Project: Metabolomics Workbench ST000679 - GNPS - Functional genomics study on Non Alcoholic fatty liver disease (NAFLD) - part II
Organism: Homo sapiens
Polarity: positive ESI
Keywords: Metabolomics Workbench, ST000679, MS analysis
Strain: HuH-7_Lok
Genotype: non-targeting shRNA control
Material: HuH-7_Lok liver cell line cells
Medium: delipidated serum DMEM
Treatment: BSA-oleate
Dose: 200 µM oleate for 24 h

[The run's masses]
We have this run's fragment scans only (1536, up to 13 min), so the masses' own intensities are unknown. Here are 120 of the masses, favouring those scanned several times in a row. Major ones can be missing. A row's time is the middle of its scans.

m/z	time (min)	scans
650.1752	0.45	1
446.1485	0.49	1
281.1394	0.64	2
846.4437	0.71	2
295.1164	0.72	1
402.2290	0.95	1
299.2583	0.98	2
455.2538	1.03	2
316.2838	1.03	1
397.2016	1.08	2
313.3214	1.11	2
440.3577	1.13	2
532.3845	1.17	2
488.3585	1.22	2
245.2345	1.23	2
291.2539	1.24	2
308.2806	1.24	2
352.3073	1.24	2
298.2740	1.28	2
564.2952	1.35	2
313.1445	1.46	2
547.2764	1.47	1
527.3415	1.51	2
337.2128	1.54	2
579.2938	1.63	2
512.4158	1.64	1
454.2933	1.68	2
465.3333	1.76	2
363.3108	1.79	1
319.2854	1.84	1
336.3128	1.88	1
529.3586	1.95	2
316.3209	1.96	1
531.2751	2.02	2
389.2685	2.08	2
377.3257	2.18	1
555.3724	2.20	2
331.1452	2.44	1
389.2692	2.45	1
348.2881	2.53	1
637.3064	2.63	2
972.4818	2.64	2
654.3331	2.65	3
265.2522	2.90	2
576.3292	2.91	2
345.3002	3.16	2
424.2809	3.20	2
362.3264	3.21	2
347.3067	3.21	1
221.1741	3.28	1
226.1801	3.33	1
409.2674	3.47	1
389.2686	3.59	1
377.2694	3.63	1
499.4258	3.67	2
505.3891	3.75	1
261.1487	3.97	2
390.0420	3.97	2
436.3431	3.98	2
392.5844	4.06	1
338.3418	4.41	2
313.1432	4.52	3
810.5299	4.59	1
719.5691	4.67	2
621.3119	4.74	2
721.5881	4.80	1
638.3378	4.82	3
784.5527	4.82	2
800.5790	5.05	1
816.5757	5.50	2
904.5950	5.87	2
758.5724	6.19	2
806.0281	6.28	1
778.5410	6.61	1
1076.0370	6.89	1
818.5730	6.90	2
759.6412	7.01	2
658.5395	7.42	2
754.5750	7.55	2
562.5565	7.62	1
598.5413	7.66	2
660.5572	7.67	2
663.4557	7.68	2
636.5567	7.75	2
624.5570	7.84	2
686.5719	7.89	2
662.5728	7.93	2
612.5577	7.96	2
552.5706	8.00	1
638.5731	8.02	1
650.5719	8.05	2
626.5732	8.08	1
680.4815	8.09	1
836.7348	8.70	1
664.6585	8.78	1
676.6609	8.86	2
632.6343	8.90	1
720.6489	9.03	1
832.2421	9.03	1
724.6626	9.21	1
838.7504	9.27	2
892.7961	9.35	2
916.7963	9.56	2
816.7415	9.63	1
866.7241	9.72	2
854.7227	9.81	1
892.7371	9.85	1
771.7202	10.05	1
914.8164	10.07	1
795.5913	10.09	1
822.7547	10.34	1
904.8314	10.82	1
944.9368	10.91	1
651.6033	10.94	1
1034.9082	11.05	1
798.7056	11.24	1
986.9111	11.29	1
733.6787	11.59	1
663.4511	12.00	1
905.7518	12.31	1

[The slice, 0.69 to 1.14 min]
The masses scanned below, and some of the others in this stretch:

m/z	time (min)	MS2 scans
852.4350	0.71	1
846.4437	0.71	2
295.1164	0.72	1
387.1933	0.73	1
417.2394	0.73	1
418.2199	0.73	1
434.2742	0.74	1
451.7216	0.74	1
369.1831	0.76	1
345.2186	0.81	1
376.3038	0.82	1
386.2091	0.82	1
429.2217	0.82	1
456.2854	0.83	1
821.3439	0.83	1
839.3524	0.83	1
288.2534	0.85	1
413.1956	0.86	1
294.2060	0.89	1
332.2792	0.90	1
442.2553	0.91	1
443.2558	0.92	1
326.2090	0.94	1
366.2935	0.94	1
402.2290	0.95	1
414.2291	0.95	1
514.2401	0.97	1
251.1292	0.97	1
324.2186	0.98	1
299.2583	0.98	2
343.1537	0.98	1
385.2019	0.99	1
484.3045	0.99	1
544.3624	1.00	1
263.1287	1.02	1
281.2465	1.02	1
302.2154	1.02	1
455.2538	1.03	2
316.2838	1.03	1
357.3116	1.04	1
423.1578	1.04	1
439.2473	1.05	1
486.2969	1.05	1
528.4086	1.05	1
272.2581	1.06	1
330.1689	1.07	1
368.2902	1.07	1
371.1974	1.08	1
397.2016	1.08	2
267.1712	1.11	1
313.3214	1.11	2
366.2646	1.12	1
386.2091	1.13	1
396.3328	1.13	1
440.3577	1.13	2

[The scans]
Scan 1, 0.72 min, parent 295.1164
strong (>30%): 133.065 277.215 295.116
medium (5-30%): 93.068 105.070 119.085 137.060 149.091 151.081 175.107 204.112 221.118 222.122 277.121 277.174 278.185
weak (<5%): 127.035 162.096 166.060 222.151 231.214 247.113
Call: Ion formula probably C15H19O6+.

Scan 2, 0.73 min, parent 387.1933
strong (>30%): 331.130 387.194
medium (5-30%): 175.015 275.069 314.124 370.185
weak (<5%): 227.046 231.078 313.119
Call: Ion formula probably C21H27N2O5+. A better scan would help confirm this. Estimated probability 0.66.
Peaks:
  387.194 C21H27N2O5+ precursor
  331.130 C17H19N2O5+ (loss of C4H8)
  231.078 C12H11N2O3+

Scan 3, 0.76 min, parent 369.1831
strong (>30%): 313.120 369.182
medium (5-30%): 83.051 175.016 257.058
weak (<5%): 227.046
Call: Ion formula probably C21H25N2O4+. Estimated probability 0.73.
Peaks:
  369.182 C21H25N2O4+ precursor
  313.120 C17H17N2O4+ (loss of C4H8)

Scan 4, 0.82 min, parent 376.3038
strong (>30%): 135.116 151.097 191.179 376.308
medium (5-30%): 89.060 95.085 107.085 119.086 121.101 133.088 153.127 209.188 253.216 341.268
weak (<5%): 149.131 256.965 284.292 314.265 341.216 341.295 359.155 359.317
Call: Ion formula probably C20H42NO5+. Estimated probability 0.75.
Peaks:
  376.308 C20H42NO5+ precursor
  341.268 C20H37O4+ (loss of H2O + NH3)
  191.179 C14H23+
  153.127 C10H17O+
  151.097 C6H15O4+
  135.116 C10H15+
  121.101 C9H13+
  119.086 C9H11+
  107.085 C8H11+
  95.085 C7H11+

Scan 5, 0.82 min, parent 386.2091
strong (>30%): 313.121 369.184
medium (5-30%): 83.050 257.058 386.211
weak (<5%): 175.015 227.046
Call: Ion formula probably C19H33NO5P+. Estimated probability 0.57.
Peaks:
  386.211 C19H33NO5P+ precursor
  369.184 C19H30O5P+ (loss of NH3)
  313.121 C15H22O5P+ (loss of C4H11N)
  257.058 C11H14O5P+
  175.015 C6H8O4P+

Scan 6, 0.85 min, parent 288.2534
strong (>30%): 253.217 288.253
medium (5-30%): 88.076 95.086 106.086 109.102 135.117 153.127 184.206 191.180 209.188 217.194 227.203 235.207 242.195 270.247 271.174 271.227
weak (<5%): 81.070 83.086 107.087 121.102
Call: Tentatively Lauryl diethanolamide, CCCCCCCCCCCC(=O)N(CCO)CCO or a related isomer (C16H33NO3, [M+H]+). Estimated probability 0.63. Class: Fatty Acyls.
Peaks:
  288.253 C16H34NO3+ precursor
  271.227 C16H31O3+ (loss of NH3)
  253.217 C16H29O2+ (loss of H2O + NH3)
  235.207 C16H27O+ (loss of 2 H2O + NH3)
  217.194 C16H25+
  191.180 C14H23+
  184.206 C12H26N+
  153.127 C10H17O+
  135.117 C10H15+
  121.102 C9H13+
  109.102 C8H13+
  106.086 C4H12NO2+
  95.086 C7H11+
  88.076 C4H10NO+
  83.086 C6H11+
  81.070 C6H9+

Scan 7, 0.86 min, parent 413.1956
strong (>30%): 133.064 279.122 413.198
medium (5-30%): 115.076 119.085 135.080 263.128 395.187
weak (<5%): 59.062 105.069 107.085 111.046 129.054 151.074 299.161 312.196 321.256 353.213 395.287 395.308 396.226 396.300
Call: Ion C24H29O6+, likely [M+H]+ of C24H28O6; structure open. Estimated probability 0.86.
Peaks:
  413.198 C24H29O6+ precursor
  395.187 C24H27O5+ (loss of H2O)
  279.122 C15H19O5+
  263.128 C15H19O4+
  135.080 C9H11O+
  133.064 C9H9O+
  119.085 C9H11+
  115.076 C6H11O2+
  107.085 C8H11+
  105.069 C8H9+

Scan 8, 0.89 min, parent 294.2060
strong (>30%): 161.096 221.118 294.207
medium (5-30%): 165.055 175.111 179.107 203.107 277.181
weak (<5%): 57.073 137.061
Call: Ion formula C17H28NO3+; adduct and structure open. Estimated probability 1.00. Class: Benzene and substituted derivatives.
Peaks:
  294.207 C17H28NO3+ precursor
  277.181 C17H25O3+ (loss of NH3)
  221.118 C13H17O3+ (loss of C4H11N)
  179.107 C11H15O2+
  175.111 C12H15O+
  165.055 C9H9O3+
  161.096 C11H13O+
  137.061 C8H9O2+

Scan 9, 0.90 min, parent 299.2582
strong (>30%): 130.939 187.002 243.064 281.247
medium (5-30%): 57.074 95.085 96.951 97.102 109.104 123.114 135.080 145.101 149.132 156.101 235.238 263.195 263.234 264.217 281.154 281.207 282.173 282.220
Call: Ion C18H35O3+, likely [M+H]+ of C18H34O3; structure open.

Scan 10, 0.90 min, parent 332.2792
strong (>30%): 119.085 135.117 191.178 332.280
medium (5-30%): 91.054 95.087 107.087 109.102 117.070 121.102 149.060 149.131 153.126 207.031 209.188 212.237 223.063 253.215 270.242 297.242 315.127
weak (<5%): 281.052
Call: Ion formula probably C18H38NO4+. Estimated probability 0.75.
Peaks:
  332.280 C18H38NO4+ precursor
  297.242 C18H33O3+ (loss of H2O + NH3)
  270.242 C16H32NO2+ (loss of C2H6O2)
  253.215 C16H29O2+
  212.237 C14H30N+
  135.117 C10H15+
  121.102 C9H13+
  119.085 C9H11+
  117.070 C9H9+
  109.102 C8H13+
  107.087 C8H11+
  95.087 C7H11+
  91.054 C7H7+

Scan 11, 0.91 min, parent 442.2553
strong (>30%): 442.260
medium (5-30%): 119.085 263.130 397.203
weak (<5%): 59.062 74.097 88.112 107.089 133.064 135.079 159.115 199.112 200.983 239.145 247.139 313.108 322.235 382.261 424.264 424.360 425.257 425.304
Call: Ion formula probably C26H36NO5+. Estimated probability 0.56.
Peaks:
  442.260 C26H36NO5+ precursor
  425.257 C26H35NO4+•
  397.203 C24H29O5+ (loss of C2H7N)
  313.108 C18H17O5+
  263.130 C15H19O4+
  239.145 C17H19O+
  199.112 C14H15O+
  133.064 C9H9O+
  119.085 C9H11+
  88.112 C5H14N+
  74.097 C4H12N+

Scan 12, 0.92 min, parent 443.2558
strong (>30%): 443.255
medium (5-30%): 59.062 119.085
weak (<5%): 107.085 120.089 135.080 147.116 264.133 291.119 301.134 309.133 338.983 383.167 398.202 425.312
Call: Low-mass fragments fit 147.116 C11H15+, 119.085 C9H11+. No confident formula. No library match.

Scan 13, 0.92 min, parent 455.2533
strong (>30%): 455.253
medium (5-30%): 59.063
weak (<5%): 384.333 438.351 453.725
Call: Ion formula C26H35N2O5+; adduct and structure open. This ion alone may not settle the call.

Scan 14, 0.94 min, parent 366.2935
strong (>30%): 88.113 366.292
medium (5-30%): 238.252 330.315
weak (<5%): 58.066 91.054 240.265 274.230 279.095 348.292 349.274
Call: Low-mass fragments fit 91.054 C7H7+, 88.113 C5H14N+. No confident formula. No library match.

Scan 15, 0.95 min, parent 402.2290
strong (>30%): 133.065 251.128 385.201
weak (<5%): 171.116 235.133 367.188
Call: Ion formula probably C23H32NO5+. Estimated probability 0.67.
Peaks:
  385.201 C23H29O5+ (loss of NH3)
  251.128 C14H19O4+
  235.133 C14H19O3+
  133.065 C9H9O+

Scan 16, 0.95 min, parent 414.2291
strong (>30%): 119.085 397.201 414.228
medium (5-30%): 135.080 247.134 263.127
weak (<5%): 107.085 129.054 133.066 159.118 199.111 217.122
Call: Ion C24H32NO5+, likely [M+NH4]+ of C24H28O5; structure open. Estimated probability 0.88.
Peaks:
  414.228 C24H32NO5+ precursor
  397.201 C24H29O5+ (loss of NH3)
  263.127 C15H19O4+
  247.134 C15H19O3+
  135.080 C9H11O+
  133.066 C9H9O+
  119.085 C9H11+
  107.085 C8H11+

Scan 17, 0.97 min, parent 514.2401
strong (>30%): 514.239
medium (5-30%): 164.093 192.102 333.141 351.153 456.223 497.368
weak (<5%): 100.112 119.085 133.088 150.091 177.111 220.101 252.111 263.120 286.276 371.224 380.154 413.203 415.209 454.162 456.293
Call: Ion formula probably C24H32N7O6+. Estimated probability 0.58.
Peaks:
  514.239 C24H32N7O6+ precursor
  456.223 C23H30N5O5+ (loss of CH2N2O)
  454.162 C21H22N6O6+•
  415.209 C20H27N6O4+ (loss of C4H5NO2)
  380.154 C23H18N5O+
  263.120 C17H15N2O+
  192.102 C11H14NO2+
  164.093 C7H10N5+
  150.091 C9H12NO+
  119.085 C9H11+
  100.112 C6H14N+
Possible structures for C24H31N7O6 [M+H]+ (probability):
  N-Acetylpuromycin, COc1ccc(CC(NC(C)=O)C(=O)NC2C(CO)OC(n3cnc4c(N(C)C)ncnc43)C2O)cc1 43%
  none of these 57%

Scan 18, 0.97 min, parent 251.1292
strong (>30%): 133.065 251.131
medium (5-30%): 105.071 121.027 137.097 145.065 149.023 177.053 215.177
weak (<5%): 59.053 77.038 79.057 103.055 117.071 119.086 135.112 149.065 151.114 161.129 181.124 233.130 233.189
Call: Ion formula probably C14H19O4+. The call may need more than this one scan. Estimated probability 0.59.
Peaks:
  149.023 C8H5O3+
  145.065 C10H9O+
  133.065 C9H9O+
  117.071 C9H9+

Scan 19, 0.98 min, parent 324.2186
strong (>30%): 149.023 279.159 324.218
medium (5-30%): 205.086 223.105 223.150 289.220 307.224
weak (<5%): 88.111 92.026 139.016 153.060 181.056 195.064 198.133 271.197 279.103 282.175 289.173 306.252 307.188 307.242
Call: Ion formula probably C18H30NO4+. A better scan would help confirm this. Estimated probability 0.88.
Peaks:
  324.218 C18H30NO4+ precursor
  279.159 C16H23O4+ (loss of C2H7N)
  223.150 C17H19+
  195.064 C10H11O4+
  149.023 C8H5O3+
  88.111 C5H14N+

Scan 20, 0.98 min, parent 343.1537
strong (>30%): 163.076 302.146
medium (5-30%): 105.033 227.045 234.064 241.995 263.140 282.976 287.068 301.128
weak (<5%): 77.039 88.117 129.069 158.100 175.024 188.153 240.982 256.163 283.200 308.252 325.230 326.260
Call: Ion formula probably C20H23O5+. This ion alone may not settle the call. Estimated probability 0.79.
Peaks:
  163.076 C10H11O2+
  105.033 C7H5O+

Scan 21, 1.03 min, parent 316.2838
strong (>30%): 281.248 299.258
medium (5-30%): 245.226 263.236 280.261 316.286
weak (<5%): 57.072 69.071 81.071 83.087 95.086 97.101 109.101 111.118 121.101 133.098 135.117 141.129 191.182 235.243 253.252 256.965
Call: Comes out with scan 9, and the two masses fit one molecule, C18H34O3, as [M+H]+ there and [M+NH4]+ here. The ion is then C18H38NO3+.
Peaks:
  316.286 C18H38NO3+ precursor
  299.258 C18H35O3+ (loss of NH3)
  281.248 C18H33O2+ (loss of H2O + NH3)
  263.236 C18H31O+ (loss of 2 H2O + NH3)
  253.252 C17H33O+ (loss of CH5NO2)
  245.226 C18H29+

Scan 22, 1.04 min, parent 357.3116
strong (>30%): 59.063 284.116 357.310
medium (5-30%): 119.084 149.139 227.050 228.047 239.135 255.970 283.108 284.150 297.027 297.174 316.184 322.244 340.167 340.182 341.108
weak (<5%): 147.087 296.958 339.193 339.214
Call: Ion formula C20H41N2O3+; adduct and structure open. This ion alone may not settle the call.

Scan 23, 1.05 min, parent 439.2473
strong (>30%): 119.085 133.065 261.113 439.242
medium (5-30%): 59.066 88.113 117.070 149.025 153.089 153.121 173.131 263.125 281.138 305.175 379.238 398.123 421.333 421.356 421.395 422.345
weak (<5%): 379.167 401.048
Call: Low-mass fragments fit 117.070 C9H9+, 88.113 C5H14N+. No confident formula. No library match.

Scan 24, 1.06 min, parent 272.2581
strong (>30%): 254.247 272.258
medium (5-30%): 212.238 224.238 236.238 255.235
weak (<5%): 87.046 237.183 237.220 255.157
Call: Ion C16H34NO2+, likely [M+H]+ of C16H33NO2; structure open. Estimated probability 0.94.
Peaks:
  272.258 C16H34NO2+ precursor
  254.247 C16H32NO+ (loss of H2O)
  236.238 C16H30N+ (loss of 2 H2O)
  224.238 C15H30N+ (loss of CH4O2)
  212.238 C14H30N+ (loss of C2H4O2)

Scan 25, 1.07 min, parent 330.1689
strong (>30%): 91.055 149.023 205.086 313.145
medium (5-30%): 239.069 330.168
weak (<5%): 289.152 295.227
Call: [M+NH4]+ of C19H20O4: Benzyl butyl phthalate, CCCCOC(=O)c1ccccc1C(=O)OCc1ccccc1, or an isomer much like it. Estimated probability 0.99. Class: Benzene and substituted derivatives.
Peaks:
  330.168 C19H24NO4+ precursor
  313.145 C19H21O4+ (loss of NH3)
  205.086 C12H13O3+
  149.023 C8H5O3+
  91.055 C7H7+

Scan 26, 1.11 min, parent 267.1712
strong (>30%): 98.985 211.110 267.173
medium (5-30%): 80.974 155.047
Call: Best structure, with high confidence: Tributyl phosphate, CCCCOP(=O)(OCCCC)OCCCC (C12H27O4P, [M+H]+). Estimated probability 0.92.
Peaks:
  267.173 C12H28O4P+ precursor
  211.110 C8H20O4P+ (*OP(=O)(OCCCC)OCCCC)
  155.047 C4H12O4P+
  98.985 H4O4P+
  80.974 H2O3P+
Possible structures for C12H27O4P [M+H]+ (probability):
  Tributyl phosphate, CCCCOP(=O)(OCCCC)OCCCC 92%
  none of these 8%

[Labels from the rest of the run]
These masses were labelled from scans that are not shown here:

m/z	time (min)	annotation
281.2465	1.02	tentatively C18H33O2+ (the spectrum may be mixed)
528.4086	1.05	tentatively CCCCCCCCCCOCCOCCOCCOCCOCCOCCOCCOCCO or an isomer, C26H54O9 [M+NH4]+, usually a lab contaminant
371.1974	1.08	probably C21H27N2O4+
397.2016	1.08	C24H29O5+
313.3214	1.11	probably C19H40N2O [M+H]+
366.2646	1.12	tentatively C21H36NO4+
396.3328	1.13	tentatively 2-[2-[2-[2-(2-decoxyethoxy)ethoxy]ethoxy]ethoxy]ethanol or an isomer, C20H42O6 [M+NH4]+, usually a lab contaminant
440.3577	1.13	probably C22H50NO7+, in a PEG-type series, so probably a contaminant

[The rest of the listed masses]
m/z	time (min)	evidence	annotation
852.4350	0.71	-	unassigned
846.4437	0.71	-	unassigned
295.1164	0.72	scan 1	tentatively C15H19O6+
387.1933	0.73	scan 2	tentatively C21H27N2O5+
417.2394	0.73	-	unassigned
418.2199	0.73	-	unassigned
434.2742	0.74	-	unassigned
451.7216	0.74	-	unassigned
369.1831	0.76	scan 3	tentatively C21H25N2O4+
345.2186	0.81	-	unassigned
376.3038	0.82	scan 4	tentatively C20H42NO5+
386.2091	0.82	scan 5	tentatively C19H33NO5P+
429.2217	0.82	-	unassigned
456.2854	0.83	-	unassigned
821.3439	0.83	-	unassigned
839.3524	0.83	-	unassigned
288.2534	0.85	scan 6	tentatively Lauryl diethanolamide or an isomer, C16H33NO3 [M+H]+, usually a lab contaminant
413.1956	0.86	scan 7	probably C24H28O6 [M+H]+
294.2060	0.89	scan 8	C17H28NO3+
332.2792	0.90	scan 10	tentatively C18H38NO4+
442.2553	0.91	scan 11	tentatively C26H36NO5+
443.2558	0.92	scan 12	unassigned
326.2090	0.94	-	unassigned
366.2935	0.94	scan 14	unassigned
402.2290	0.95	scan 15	tentatively C23H32NO5+
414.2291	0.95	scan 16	probably C24H28O5 [M+NH4]+
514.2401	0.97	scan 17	tentatively C24H32N7O6+
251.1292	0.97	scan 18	tentatively C14H19O4+
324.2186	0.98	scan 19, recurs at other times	tentatively C18H30NO4+ (perhaps background, or a peak's tail)
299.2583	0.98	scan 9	probably C18H34O3 [M+H]+
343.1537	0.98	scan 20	tentatively C20H23O5+
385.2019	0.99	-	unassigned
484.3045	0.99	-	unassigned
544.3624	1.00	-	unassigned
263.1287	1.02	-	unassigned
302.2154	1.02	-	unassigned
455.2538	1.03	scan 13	probably C26H35N2O5+
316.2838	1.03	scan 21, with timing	probably [M+NH4]+ of the molecule that gives 299.2583 (C18H34O3)
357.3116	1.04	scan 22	probably C20H41N2O3+
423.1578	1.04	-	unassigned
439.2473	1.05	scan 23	unassigned
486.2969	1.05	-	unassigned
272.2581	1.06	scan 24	probably C16H33NO2 [M+H]+
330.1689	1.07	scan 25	Benzyl butyl phthalate or an isomer, C19H20O4 [M+NH4]+, usually a lab contaminant
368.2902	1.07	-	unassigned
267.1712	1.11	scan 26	Tributyl phosphate, C12H27O4P [M+H]+, usually a lab contaminant
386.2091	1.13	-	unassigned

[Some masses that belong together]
- At 0.98 min, 2 masses probably come from one molecule, C18H34O3: 299.2583 [M+H]+ and 316.2838 [M+NH4]+.